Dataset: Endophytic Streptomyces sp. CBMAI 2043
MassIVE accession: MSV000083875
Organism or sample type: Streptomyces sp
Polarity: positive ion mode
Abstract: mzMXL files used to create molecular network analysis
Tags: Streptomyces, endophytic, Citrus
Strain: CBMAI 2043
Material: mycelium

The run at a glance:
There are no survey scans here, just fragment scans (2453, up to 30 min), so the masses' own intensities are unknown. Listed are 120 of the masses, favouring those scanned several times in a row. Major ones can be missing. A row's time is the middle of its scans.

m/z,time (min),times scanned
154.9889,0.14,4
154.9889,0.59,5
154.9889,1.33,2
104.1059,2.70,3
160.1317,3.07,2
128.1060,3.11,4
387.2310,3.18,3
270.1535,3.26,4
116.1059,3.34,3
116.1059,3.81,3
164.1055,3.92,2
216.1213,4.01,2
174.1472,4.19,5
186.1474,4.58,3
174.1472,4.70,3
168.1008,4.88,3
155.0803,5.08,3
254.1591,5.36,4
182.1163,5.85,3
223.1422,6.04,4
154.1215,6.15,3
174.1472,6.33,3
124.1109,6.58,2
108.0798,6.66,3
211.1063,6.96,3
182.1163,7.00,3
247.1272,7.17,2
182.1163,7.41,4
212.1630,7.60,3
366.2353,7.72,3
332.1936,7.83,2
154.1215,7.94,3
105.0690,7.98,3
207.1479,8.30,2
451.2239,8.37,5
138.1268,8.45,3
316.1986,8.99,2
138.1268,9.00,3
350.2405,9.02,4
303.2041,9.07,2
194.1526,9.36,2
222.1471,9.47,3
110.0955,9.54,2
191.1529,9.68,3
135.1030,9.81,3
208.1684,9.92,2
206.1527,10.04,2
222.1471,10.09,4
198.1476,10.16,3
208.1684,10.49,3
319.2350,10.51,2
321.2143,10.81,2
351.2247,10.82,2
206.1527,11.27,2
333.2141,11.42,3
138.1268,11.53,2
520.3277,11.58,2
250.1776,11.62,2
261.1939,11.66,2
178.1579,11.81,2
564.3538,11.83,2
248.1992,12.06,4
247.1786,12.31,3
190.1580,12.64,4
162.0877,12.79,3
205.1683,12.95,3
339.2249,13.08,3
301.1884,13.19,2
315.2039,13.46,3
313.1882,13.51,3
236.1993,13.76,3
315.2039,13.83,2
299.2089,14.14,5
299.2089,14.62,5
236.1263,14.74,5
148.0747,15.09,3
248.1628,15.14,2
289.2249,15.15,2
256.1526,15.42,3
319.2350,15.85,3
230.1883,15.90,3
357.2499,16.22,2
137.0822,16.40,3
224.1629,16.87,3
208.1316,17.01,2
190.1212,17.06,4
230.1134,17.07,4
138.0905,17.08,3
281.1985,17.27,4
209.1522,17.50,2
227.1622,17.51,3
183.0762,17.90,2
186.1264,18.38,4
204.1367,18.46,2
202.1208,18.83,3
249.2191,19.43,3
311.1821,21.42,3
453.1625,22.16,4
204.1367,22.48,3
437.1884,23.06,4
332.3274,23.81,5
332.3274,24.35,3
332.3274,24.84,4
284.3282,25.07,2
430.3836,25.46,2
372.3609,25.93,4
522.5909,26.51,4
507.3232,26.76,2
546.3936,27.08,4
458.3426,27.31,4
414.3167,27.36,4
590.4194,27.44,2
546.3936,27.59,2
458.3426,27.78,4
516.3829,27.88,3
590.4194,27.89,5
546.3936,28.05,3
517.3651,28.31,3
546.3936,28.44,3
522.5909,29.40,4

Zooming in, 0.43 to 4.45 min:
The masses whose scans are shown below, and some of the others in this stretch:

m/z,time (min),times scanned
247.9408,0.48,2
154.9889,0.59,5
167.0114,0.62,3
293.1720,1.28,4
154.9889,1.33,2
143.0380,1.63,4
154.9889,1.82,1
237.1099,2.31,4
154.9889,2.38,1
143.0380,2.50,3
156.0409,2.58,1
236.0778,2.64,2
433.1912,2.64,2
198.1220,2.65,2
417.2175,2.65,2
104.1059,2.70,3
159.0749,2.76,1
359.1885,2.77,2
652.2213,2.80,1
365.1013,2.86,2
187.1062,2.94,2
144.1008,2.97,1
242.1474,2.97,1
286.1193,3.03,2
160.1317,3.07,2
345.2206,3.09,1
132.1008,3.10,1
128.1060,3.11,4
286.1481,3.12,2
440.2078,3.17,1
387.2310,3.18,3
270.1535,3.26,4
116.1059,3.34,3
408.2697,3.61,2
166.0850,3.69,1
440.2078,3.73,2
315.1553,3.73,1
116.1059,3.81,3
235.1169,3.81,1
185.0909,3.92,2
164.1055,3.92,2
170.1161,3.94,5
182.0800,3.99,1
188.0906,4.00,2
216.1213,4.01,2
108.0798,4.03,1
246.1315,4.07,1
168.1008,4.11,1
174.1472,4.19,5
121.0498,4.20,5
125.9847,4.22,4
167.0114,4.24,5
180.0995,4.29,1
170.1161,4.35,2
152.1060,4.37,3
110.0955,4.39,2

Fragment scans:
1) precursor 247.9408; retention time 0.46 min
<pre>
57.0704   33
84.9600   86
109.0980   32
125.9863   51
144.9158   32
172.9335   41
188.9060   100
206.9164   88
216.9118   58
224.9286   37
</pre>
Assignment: Ion formula probably C9H5Cl3NO+. Much of the strong signal is not assigned to this ion.

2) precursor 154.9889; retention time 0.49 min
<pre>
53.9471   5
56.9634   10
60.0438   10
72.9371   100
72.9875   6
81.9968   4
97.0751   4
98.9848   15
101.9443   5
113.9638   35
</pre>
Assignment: Likely inorganic or metal-containing ion.

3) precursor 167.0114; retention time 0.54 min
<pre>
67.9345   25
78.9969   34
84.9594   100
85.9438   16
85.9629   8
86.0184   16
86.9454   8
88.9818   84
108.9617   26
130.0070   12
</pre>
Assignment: Likely inorganic or metal-containing ion.

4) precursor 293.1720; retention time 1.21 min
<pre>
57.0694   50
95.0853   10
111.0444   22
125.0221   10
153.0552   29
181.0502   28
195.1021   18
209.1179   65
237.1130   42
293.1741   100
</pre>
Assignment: C17H25O4+ fits the precursor's mass; [M+H]+ of C17H24O4. Structure not assigned.
Assigned peaks:
- m/z 57.0694 C4H9+
- m/z 95.0853 C7H11+ (C10H14O4 lost)
- m/z 111.0444 C6H7O2+ (C11H18O2 lost)
- m/z 153.0552 C8H9O3+ (C9H16O lost)
- m/z 181.0502 C9H9O4+ (C8H16 lost)
- m/z 195.1021 C11H15O3+ (C6H10O lost)
- m/z 209.1179 C12H17O3+ (C5H8O lost)
- m/z 237.1130 C13H17O4+ (C4H8 lost)
- m/z 293.1741 C17H25O4+ precursor

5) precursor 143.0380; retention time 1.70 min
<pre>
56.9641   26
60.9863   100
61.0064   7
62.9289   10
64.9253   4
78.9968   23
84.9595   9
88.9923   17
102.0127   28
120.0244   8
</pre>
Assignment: Ranked ion formulas (unconfirmed): C4H7N4S+, score 0.08. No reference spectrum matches.

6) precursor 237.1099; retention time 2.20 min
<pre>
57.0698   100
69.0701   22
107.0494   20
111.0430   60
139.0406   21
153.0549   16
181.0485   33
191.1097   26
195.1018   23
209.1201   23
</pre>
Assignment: The ion is C13H17O4+.
Assigned peaks:
- m/z 57.0698 C4H9+ (C9H8O4 lost)
- m/z 69.0701 C5H9+ (C8H8O4 lost)
- m/z 107.0494 C7H7O+ (C6H10O3 lost)
- m/z 153.0549 C8H9O3+ (C5H8O lost)
- m/z 195.1018 C11H15O3+ (C2H2O lost)

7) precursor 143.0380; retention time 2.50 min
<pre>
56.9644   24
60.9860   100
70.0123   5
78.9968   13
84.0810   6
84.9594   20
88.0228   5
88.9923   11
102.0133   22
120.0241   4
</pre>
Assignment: Ranked ion formulas (unconfirmed): C4H7N4S+, score 0.09. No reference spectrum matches.

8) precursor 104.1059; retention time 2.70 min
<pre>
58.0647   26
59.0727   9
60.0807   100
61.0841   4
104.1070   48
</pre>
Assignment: [M]+ of C5H14NO: Choline, C[N+](C)(C)CCO. Class: Organonitrogen compounds.
Assigned peaks:
- m/z 58.0647 C3H8N+ dimethyliminium
- m/z 60.0807 C3H10N+ protonated trimethylamine
- m/z 104.1070 C5H14NO+ precursor
Ranked candidates for C5H14NO [M]+:
- Choline, C[N+](C)(C)CCO, p=0.93
- not listed, p=0.07

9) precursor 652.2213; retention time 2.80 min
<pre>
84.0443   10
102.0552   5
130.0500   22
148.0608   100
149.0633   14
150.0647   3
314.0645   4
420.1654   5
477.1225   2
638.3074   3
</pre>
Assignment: Small ions: 130.0500 C5H8NO3+, 102.0552 C4H8NO2+, 84.0443 C4H6NO+. Formula: undetermined. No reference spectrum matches.

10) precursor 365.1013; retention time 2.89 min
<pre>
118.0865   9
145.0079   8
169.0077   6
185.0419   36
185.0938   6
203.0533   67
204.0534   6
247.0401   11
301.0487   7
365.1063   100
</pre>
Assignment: Likely formula C12H22O11 ([M+Na]+, ion C12H22NaO11+).
Assigned peaks:
- m/z 185.0419 C6H10NaO5+ (C6H12O6 lost)
- m/z 203.0533 C6H12NaO6+ (C6H10O5 lost)
- m/z 365.1063 C12H22NaO11+ precursor

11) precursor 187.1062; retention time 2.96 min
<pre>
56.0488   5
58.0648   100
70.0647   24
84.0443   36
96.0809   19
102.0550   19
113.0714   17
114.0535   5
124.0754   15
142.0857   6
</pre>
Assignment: Likely formula C8H14N2O3 ([M+H]+, ion C8H15N2O3+). Class: Carboxylic acids and derivatives.
Assigned peaks:
- m/z 56.0488 C3H6N+ (C5H9NO3 lost)
- m/z 58.0648 C3H8N+ (C5H7NO3 lost)
- m/z 70.0647 C4H8N+ (C4H7NO3 lost)
- m/z 84.0443 C4H6NO+ (C4H9NO2 lost)
- m/z 96.0809 C6H10N+ (C2H5NO3 lost)
- m/z 102.0550 C4H8NO2+ (C4H7NO lost)
- m/z 113.0714 C5H9N2O+ (C3H6O2 lost)
- m/z 124.0754 C7H10NO+ (CH5NO2 lost)
- m/z 142.0857 C7H12NO2+ (CH3NO lost)

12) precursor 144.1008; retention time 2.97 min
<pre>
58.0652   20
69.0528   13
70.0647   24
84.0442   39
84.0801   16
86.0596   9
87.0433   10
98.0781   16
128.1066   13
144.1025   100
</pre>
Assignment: The ion is C7H14NO2+.
Assigned peaks:
- m/z 58.0652 C3H8N+ (C4H6O2 lost)
- m/z 70.0647 C4H8N+ (C3H6O2 lost)
- m/z 84.0442 C4H6NO+ (C3H8O lost)
- m/z 84.0801 C5H10N+ (C2H4O2 lost)
- m/z 86.0596 C4H8NO+ (C3H6O lost)
- m/z 87.0433 C4H7O2+ (C3H7N lost)
- m/z 144.1025 C7H14NO2+ precursor

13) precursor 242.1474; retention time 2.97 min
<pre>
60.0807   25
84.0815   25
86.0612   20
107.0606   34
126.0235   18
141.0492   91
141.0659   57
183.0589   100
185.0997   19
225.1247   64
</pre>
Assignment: The ion is C11H20N3O3+. This scan alone may not settle the call.

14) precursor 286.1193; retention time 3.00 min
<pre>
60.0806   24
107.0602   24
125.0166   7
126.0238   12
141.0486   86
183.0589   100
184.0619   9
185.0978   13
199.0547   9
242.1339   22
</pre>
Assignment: Small ions: 107.0602 C6H7N2+, 60.0806 C3H10N+. Ranked ion formulas (unconfirmed): C12H20N3O3S+, score 0.39. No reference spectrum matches.

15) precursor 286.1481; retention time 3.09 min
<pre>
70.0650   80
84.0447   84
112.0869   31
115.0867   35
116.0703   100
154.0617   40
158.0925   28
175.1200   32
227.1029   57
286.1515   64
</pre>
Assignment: Likely formula C11H19N5O4 ([M+H]+, ion C11H20N5O4+). Class: Carboxylic acids and derivatives.
Assigned peaks:
- m/z 70.0650 C4H8N+
- m/z 84.0447 C4H6NO+
- m/z 112.0869 C5H10N3+ (C6H10N2O4 lost)
- m/z 115.0867 C5H11N2O+ (C6H9N3O3 lost)
- m/z 116.0703 C5H10NO2+ (C6H10N4O2 lost)
- m/z 154.0617 C6H8N3O2+ (C5H12N2O2 lost)
- m/z 158.0925 C6H12N3O2+ (C5H8N2O2 lost)
- m/z 175.1200 C6H15N4O2+ (C5H5NO2 lost)
- m/z 227.1029 C10H15N2O4+ (CH5N3 lost)
- m/z 286.1515 C11H20N5O4+ precursor
Ranked candidates for C11H19N5O4 [M+H]+:
- NC(N)=NCCCC(NC(=O)C1CCC(=O)N1)C(=O)O, p=0.16
- not listed, p=0.84

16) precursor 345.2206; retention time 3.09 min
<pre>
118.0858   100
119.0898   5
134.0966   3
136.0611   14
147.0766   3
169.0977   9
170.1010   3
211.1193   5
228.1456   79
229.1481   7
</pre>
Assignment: Small ions: 118.0858 C5H12NO2+. Formula: undetermined. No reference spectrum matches.

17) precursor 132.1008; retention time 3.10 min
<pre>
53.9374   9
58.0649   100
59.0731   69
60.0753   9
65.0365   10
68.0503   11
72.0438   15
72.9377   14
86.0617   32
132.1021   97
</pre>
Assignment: Likely formula C6H13NO2 ([M+H]+, ion C6H14NO2+).
Assigned peaks:
- m/z 58.0649 C3H8N+ (C3H6O2 lost)
- m/z 68.0503 C4H6N+
- m/z 72.0438 C3H6NO+ (C3H8O lost)
- m/z 132.1021 C6H14NO2+ precursor

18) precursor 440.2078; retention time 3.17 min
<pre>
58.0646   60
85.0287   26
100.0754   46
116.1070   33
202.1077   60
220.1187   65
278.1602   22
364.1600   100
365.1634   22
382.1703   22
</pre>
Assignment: Losses from the precursor: C6H10O5 to 278.1602, C12H20O10 to 116.1070. Ranked ion formulas (unconfirmed): C18H34NO11+, score 0.73. Assuming C18H34NO11+: fragments: 382.1703 C15H28NO10+, 364.1600 C15H26NO9+, 278.1602 C12H24NO6+, 220.1187 C9H18NO5+, 202.1077 C9H16NO4+, 85.0287 C4H5O2+. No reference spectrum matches.

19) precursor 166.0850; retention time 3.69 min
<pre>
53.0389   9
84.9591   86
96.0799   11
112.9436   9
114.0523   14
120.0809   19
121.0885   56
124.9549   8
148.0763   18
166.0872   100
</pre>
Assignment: Likely formula C9H11NO2 ([M+H]+, ion C9H12NO2+). Class: Pyridines and derivatives.
Assigned peaks:
- m/z 53.0389 C4H5+ (C5H7NO2 lost)
- m/z 96.0799 C6H10N+ (C3H2O2 lost)
- m/z 120.0809 C8H10N+ (CH2O2 lost)
- m/z 121.0885 C8H11N+•
- m/z 148.0763 C9H10NO+ (H2O lost)
- m/z 166.0872 C9H12NO2+ precursor

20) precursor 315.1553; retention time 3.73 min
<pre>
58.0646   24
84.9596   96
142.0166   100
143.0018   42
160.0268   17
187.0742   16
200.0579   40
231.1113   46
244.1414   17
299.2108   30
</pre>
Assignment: Ion formula probably C17H24NaO4+. Another ion of the same compound would help confirm this. Much of the strong signal is not assigned to this ion.

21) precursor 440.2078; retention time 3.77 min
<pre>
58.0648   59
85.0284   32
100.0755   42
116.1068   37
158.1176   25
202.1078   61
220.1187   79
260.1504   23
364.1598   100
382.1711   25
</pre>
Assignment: Losses from the precursor: C12H20O10 to 116.1068. Ranked ion formulas (unconfirmed): C18H34NO11+, score 0.79. Assuming C18H34NO11+: assigned ions: 382.1711 C15H28NO10+, 364.1598 C15H26NO9+, 260.1504 C12H22NO5+, 220.1187 C9H18NO5+, 202.1078 C9H16NO4+, 158.1176 C8H16NO2+, 85.0284 C4H5O2+. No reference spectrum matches.

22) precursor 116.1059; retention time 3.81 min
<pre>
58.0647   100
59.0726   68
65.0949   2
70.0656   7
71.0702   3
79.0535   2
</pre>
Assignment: Likely Acetonyltrimethylammonium, CC(=O)C[N+](C)(C)C (C6H14NO, [M]+).
Assigned peaks:
- m/z 58.0647 C3H8N+ dimethyliminium
- m/z 70.0656 C4H8N+ (C2H6O lost)
Ranked candidates for C6H14NO [M]+:
- Acetonyltrimethylammonium, CC(=O)C[N+](C)(C)C, p=0.79
- not listed, p=0.21

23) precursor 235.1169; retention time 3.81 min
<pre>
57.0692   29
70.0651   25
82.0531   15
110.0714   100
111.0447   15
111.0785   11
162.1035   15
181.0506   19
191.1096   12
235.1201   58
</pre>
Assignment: The ion is C11H15N4O2+. Class: Carboxylic acids and derivatives.
Assigned peaks:
- m/z 57.0692 C4H9+ (C7H6N4O2 lost)
- m/z 70.0651 C4H8N+ (C7H7N3O2 lost)
- m/z 110.0714 C5H8N3+ (C6H7NO2 lost)
- m/z 111.0447 C6H7O2+ (C5H8N4 lost)
- m/z 162.1035 C9H12N3+ (C2H3NO2 lost)
- m/z 235.1201 C11H15N4O2+ precursor

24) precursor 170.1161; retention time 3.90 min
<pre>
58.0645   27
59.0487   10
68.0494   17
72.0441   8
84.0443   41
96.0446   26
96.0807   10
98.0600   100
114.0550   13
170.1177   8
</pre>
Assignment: The ion is C9H16NO2+.
Assigned peaks:
- m/z 58.0645 C3H8N+ (C6H8O2 lost)
- m/z 59.0487 C3H7O+ (C6H9NO lost)
- m/z 68.0494 C4H6N+ (C5H10O2 lost)
- m/z 72.0441 C3H6NO+ (C6H10O lost)
- m/z 84.0443 C4H6NO+ (C5H10O lost)
- m/z 96.0446 C5H6NO+ (C4H10O lost)
- m/z 96.0807 C6H10N+ (C3H6O2 lost)
- m/z 98.0600 C5H8NO+ (C4H8O lost)
- m/z 114.0550 C5H8NO2+ (C4H8 lost)
- m/z 170.1177 C9H16NO2+ precursor

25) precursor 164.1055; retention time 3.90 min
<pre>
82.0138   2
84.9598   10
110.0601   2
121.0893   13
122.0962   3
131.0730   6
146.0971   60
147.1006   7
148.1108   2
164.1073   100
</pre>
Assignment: Likely formula C10H13NO ([M+H]+, ion C10H14NO+).
Assigned peaks:
- m/z 121.0893 C8H11N+•
- m/z 122.0962 C8H12N+ (C2H2O lost)
- m/z 131.0730 C9H9N+•
- m/z 146.0971 C10H12N+ (H2O lost)
- m/z 164.1073 C10H14NO+ precursor

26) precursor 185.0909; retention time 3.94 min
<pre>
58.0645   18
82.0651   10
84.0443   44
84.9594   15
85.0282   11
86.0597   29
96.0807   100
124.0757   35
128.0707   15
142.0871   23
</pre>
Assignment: The ion is C8H13N2O3+.
Assigned peaks:
- m/z 58.0645 C3H8N+ (C5H5NO3 lost)
- m/z 82.0651 C5H8N+ (C3H5NO3 lost)
- m/z 84.0443 C4H6NO+ (C4H7NO2 lost)
- m/z 85.0282 C4H5O2+ (C4H8N2O lost)
- m/z 86.0597 C4H8NO+ (C4H5NO2 lost)
- m/z 96.0807 C6H10N+ (C2H3NO3 lost)
- m/z 124.0757 C7H10NO+ (CH3NO2 lost)
- m/z 128.0707 C6H10NO2+ (C2H3NO lost)
- m/z 142.0871 C7H12NO2+ (HNCO lost)

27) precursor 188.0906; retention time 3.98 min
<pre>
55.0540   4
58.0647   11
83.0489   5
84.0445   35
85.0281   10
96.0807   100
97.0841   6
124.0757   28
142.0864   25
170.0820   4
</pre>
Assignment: Likely formula C8H13NO4 ([M+H]+, ion C8H14NO4+). Class: Carboxylic acids and derivatives.
Assigned peaks:
- m/z 55.0540 C4H7+ (C4H7NO4 lost)
- m/z 58.0647 C3H8N+ (C5H6O4 lost)
- m/z 83.0489 C5H7O+ (C3H7NO3 lost)
- m/z 84.0445 C4H6NO+ (C4H8O3 lost)
- m/z 85.0281 C4H5O2+ (C4H9NO2 lost)
- m/z 96.0807 C6H10N+ (C2H4O4 lost)
- m/z 124.0757 C7H10NO+ (CH2O2 + H2O lost)
- m/z 142.0864 C7H12NO2+ (CH2O2 lost)
- m/z 170.0820 C8H12NO3+ (H2O lost)
Ranked candidates for C8H13NO4 [M+H]+:
- 2-(prop-1-enylamino)pentanedioic acid, CC=CNC(CCC(=O)O)C(=O)O, p=0.08
- 2-(cyclopropylamino)pentanedioic acid, O=C(O)CCC(NC1CC1)C(=O)O, p=0.07
- not listed, p=0.85

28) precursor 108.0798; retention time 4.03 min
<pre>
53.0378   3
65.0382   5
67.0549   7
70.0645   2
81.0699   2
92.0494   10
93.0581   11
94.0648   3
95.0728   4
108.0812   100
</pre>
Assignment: The ion is C7H10N+. Class: Pyridines and derivatives.
Assigned peaks:
- m/z 53.0378 C4H5+ (C3H5N lost)
- m/z 65.0382 C5H5+ (C2H5N lost)
- m/z 67.0549 C5H7+ (C2H3N lost)
- m/z 70.0645 C4H8N+ (C3H2 lost)
- m/z 81.0699 C6H9+ (HCN lost)
- m/z 92.0494 C6H6N+ (CH4 lost)
- m/z 93.0581 C6H7N+•
- m/z 94.0648 C6H8N+ (CH2 lost)
- m/z 108.0812 C7H10N+ precursor

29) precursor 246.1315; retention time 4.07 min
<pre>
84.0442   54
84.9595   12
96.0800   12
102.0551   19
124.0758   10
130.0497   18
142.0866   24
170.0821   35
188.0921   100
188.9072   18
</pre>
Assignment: Likely formula C11H19NO5 ([M+H]+, ion C11H20NO5+). Class: Carboxylic acids and derivatives.
Assigned peaks:
- m/z 84.0442 C4H6NO+ (C7H14O4 lost)
- m/z 96.0800 C6H10N+ (C5H10O5 lost)
- m/z 102.0551 C4H8NO2+ (C7H12O3 lost)
- m/z 124.0758 C7H10NO+ (C4H10O4 lost)
- m/z 130.0497 C5H8NO3+ (C6H12O2 lost)
- m/z 142.0866 C7H12NO2+ (C4H8O3 lost)
- m/z 170.0821 C8H12NO3+ (C3H8O2 lost)
- m/z 188.0921 C8H14NO4+ (C3H6O lost)
Ranked candidates for C11H19NO5 [M+H]+:
- CC(=O)CC(C)(C)NC(CCC(=O)O)C(=O)O (in silico), p=0.19
- CCC(CC(C)=O)NC(CCC(=O)O)C(=O)O (in silico), p=0.03
- not listed, p=0.78

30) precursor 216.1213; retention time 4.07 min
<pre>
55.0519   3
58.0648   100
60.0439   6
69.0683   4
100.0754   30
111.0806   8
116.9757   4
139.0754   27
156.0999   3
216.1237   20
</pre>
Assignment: Likely formula C10H17NO4 ([M+H]+, ion C10H18NO4+).
Assigned peaks:
- m/z 58.0648 C3H8N+ (C7H10O4 lost)
- m/z 60.0439 C2H6NO+ (C8H12O3 lost)
- m/z 100.0754 C5H10NO+ (C5H8O3 lost)
- m/z 111.0806 C7H11O+ (C3H7NO3 lost)
- m/z 139.0754 C8H11O2+ (C2H7NO2 lost)
- m/z 216.1237 C10H18NO4+ precursor

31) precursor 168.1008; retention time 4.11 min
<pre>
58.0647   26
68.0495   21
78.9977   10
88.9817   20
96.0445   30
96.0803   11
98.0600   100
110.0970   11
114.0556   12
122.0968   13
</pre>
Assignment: The ion is C9H14NO2+.
Assigned peaks:
- m/z 58.0647 C3H8N+ (C6H6O2 lost)
- m/z 68.0495 C4H6N+ (C5H8O2 lost)
- m/z 96.0445 C5H6NO+ (C4H8O lost)
- m/z 96.0803 C6H10N+ (C3H4O2 lost)
- m/z 98.0600 C5H8NO+ (C4H6O lost)
- m/z 110.0970 C7H12N+ (C2H2O2 lost)
- m/z 114.0556 C5H8NO2+ (C4H6 lost)
- m/z 122.0968 C8H12N+ (CH2O2 lost)

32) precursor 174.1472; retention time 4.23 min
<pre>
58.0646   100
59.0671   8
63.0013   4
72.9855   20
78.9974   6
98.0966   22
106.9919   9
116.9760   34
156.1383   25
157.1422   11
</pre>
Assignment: Likely formula C9H19NO2 ([M+H]+, ion C9H20NO2+).
Assigned peaks:
- m/z 58.0646 C3H8N+ (C6H12O2 lost)
- m/z 98.0966 C6H12N+ (C3H8O2 lost)
- m/z 156.1383 C9H18NO+ (H2O lost)

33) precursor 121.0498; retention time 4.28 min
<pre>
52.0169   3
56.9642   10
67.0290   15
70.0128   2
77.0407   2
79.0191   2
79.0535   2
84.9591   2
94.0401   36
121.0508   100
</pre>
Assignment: Likely formula C5H4N4 ([M+H]+, ion C5H5N4+). The call may need more than this one scan.
Assigned peaks:
- m/z 67.0290 C3H3N2+ (C2H2N2 lost)
- m/z 94.0401 C4H4N3+ (HCN lost)
- m/z 121.0508 C5H5N4+ precursor
Ranked candidates for C5H4N4 [M+H]+:
- Purine, c1ncc2nc[nH]c2n1, p=0.51
- not listed, p=0.49

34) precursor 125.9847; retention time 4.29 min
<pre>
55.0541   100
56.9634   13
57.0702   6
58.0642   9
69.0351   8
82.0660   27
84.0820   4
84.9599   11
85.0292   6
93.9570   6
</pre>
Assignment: Formula: undetermined. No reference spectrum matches.

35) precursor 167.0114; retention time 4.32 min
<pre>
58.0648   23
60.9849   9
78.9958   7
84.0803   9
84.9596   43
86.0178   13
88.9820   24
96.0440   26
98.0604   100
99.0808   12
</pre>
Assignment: Likely inorganic or metal-containing ion. This scan alone may not settle the call.

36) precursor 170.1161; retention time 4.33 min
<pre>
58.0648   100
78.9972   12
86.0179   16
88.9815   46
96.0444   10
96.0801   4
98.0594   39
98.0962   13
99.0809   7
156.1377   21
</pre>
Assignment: Likely formula C9H15NO2 ([M+H]+, ion C9H16NO2+).
Assigned peaks:
- m/z 58.0648 C3H8N+ (C6H8O2 lost)
- m/z 96.0444 C5H6NO+ (C4H10O lost)
- m/z 96.0801 C6H10N+ (C3H6O2 lost)
- m/z 98.0594 C5H8NO+ (C4H8O lost)
- m/z 98.0962 C6H12N+ (C3H4O2 lost)
- m/z 99.0809 C6H11O+ (C3H5NO lost)

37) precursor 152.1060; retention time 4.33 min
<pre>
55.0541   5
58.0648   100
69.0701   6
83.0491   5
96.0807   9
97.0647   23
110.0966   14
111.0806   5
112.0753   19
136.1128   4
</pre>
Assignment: Likely formula C9H13NO ([M+H]+, ion C9H14NO+).
Assigned peaks:
- m/z 55.0541 C4H7+ (C5H7NO lost)
- m/z 58.0648 C3H8N+ (C6H6O lost)
- m/z 69.0701 C5H9+ (C4H5NO lost)
- m/z 83.0491 C5H7O+ (C4H7N lost)
- m/z 96.0807 C6H10N+ (C3H4O lost)
- m/z 97.0647 C6H9O+ (C3H5N lost)
- m/z 110.0966 C7H12N+ (C2H2O lost)
- m/z 111.0806 C7H11O+ (C2H3N lost)
- m/z 112.0753 C6H10NO+ (C3H4 lost)

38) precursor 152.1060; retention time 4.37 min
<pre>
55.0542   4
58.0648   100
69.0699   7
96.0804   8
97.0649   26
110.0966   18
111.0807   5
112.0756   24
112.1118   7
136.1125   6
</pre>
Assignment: Likely formula C9H13NO ([M+H]+, ion C9H14NO+).
Assigned peaks:
- m/z 55.0542 C4H7+ (C5H7NO lost)
- m/z 58.0648 C3H8N+ (C6H6O lost)
- m/z 69.0699 C5H9+ (C4H5NO lost)
- m/z 96.0804 C6H10N+ (C3H4O lost)
- m/z 97.0649 C6H9O+ (C3H5N lost)
- m/z 110.0966 C7H12N+ (C2H2O lost)
- m/z 111.0807 C7H11O+ (C2H3N lost)
- m/z 112.0756 C6H10NO+ (C3H4 lost)

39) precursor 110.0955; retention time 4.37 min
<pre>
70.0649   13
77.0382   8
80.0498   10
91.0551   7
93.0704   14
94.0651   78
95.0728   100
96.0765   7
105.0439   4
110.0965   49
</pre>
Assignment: Likely formula C7H11N ([M+H]+, ion C7H12N+).
Assigned peaks:
- m/z 70.0649 C4H8N+ (C3H4 lost)
- m/z 80.0498 C5H6N+ (C2H6 lost)
- m/z 93.0704 C7H9+ (NH3 lost)
- m/z 94.0651 C6H8N+ (CH4 lost)
- m/z 110.0965 C7H12N+ precursor

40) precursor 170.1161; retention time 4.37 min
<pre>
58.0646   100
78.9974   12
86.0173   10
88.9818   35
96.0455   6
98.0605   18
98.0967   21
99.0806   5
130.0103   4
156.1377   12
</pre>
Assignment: Likely formula C9H15NO2 ([M+H]+, ion C9H16NO2+).
Assigned peaks:
- m/z 58.0646 C3H8N+ (C6H8O2 lost)
- m/z 98.0605 C5H8NO+ (C4H8O lost)
- m/z 98.0967 C6H12N+ (C3H4O2 lost)
- m/z 99.0806 C6H11O+ (C3H5NO lost)

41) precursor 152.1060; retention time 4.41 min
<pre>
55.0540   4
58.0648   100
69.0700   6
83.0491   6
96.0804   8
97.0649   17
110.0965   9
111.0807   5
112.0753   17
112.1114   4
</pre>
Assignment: Likely formula C9H13NO ([M+H]+, ion C9H14NO+).
Assigned peaks:
- m/z 58.0648 C3H8N+ (C6H6O lost)
- m/z 69.0700 C5H9+ (C4H5NO lost)
- m/z 83.0491 C5H7O+ (C4H7N lost)
- m/z 96.0804 C6H10N+ (C3H4O lost)
- m/z 97.0649 C6H9O+ (C3H5N lost)
- m/z 110.0965 C7H12N+ (C2H2O lost)
- m/z 111.0807 C7H11O+ (C2H3N lost)
- m/z 112.0753 C6H10NO+ (C3H4 lost)

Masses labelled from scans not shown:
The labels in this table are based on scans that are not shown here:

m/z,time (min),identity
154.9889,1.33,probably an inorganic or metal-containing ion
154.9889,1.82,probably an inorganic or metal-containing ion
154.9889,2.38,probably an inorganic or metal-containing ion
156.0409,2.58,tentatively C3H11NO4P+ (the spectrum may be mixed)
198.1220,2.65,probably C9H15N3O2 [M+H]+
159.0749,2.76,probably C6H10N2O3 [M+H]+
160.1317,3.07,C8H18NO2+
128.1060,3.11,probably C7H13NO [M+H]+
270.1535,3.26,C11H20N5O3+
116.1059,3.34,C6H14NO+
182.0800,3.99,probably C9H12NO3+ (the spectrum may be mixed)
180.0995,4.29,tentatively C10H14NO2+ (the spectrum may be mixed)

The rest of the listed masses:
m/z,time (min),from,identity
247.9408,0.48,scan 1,tentatively C9H5Cl3NO+ (the spectrum may be mixed)
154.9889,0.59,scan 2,probably an inorganic or metal-containing ion
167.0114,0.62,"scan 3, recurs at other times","probably an inorganic or metal-containing ion (perhaps background, or a peak's tail)"
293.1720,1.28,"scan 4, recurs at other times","probably C17H24O4 [M+H]+ (perhaps background, or a peak's tail)"
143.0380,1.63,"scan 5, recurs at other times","unlabelled (perhaps background, or a peak's tail)"
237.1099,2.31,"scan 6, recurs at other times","C13H17O4+ (perhaps background, or a peak's tail)"
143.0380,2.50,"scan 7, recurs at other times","unlabelled (perhaps background, or a peak's tail)"
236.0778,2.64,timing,probably [M+K]+ of the molecule that gives 198.1220 (C9H15N3O2)
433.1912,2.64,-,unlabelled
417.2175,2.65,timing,probably [2M+Na]+ of the molecule that gives 198.1220 (C9H15N3O2)
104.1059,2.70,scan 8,"Choline, C5H14NO [M]+"
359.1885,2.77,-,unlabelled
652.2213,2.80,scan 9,unlabelled
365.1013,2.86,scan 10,probably C12H22O11 [M+Na]+
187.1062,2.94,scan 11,probably C8H14N2O3 [M+H]+
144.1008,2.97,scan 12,C7H14NO2+
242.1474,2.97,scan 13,probably C11H20N3O3+
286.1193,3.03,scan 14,unlabelled
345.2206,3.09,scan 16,unlabelled
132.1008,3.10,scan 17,probably C6H13NO2 [M+H]+
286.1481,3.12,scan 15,probably C11H19N5O4 [M+H]+
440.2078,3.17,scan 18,unlabelled
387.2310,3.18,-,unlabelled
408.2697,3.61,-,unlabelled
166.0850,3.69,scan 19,probably C9H11NO2 [M+H]+
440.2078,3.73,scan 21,unlabelled
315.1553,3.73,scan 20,tentatively C17H24NaO4+ (the spectrum may be mixed)
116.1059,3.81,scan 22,"likely Acetonyltrimethylammonium, C6H14NO [M]+"
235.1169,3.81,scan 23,C11H15N4O2+
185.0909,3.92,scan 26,C8H13N2O3+
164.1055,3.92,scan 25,probably C10H13NO [M+H]+
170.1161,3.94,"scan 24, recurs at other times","C9H16NO2+ (perhaps background, or a peak's tail)"
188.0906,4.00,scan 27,probably C8H13NO4 [M+H]+
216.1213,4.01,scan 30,probably C10H17NO4 [M+H]+
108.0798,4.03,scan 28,C7H10N+
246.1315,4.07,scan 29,probably C11H19NO5 [M+H]+
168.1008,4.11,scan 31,C9H14NO2+
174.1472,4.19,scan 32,probably C9H19NO2 [M+H]+
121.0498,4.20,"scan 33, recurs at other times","probably C5H4N4 [M+H]+ (perhaps background, or a peak's tail)"
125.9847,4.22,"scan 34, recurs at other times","unlabelled (perhaps background, or a peak's tail)"
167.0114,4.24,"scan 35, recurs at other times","probably an inorganic or metal-containing ion (perhaps background, or a peak's tail)"
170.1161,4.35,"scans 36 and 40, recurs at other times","probably C9H15NO2 [M+H]+ (perhaps background, or a peak's tail)"
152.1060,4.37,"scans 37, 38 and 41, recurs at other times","probably C9H13NO [M+H]+ (perhaps background, or a peak's tail)"
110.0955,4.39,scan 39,probably C7H11N [M+H]+

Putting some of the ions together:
- At 2.65 min, 3 masses probably come from one molecule, C9H15N3O2: 198.1220 [M+H]+, 236.0778 [M+K]+ and 417.2175 [2M+Na]+.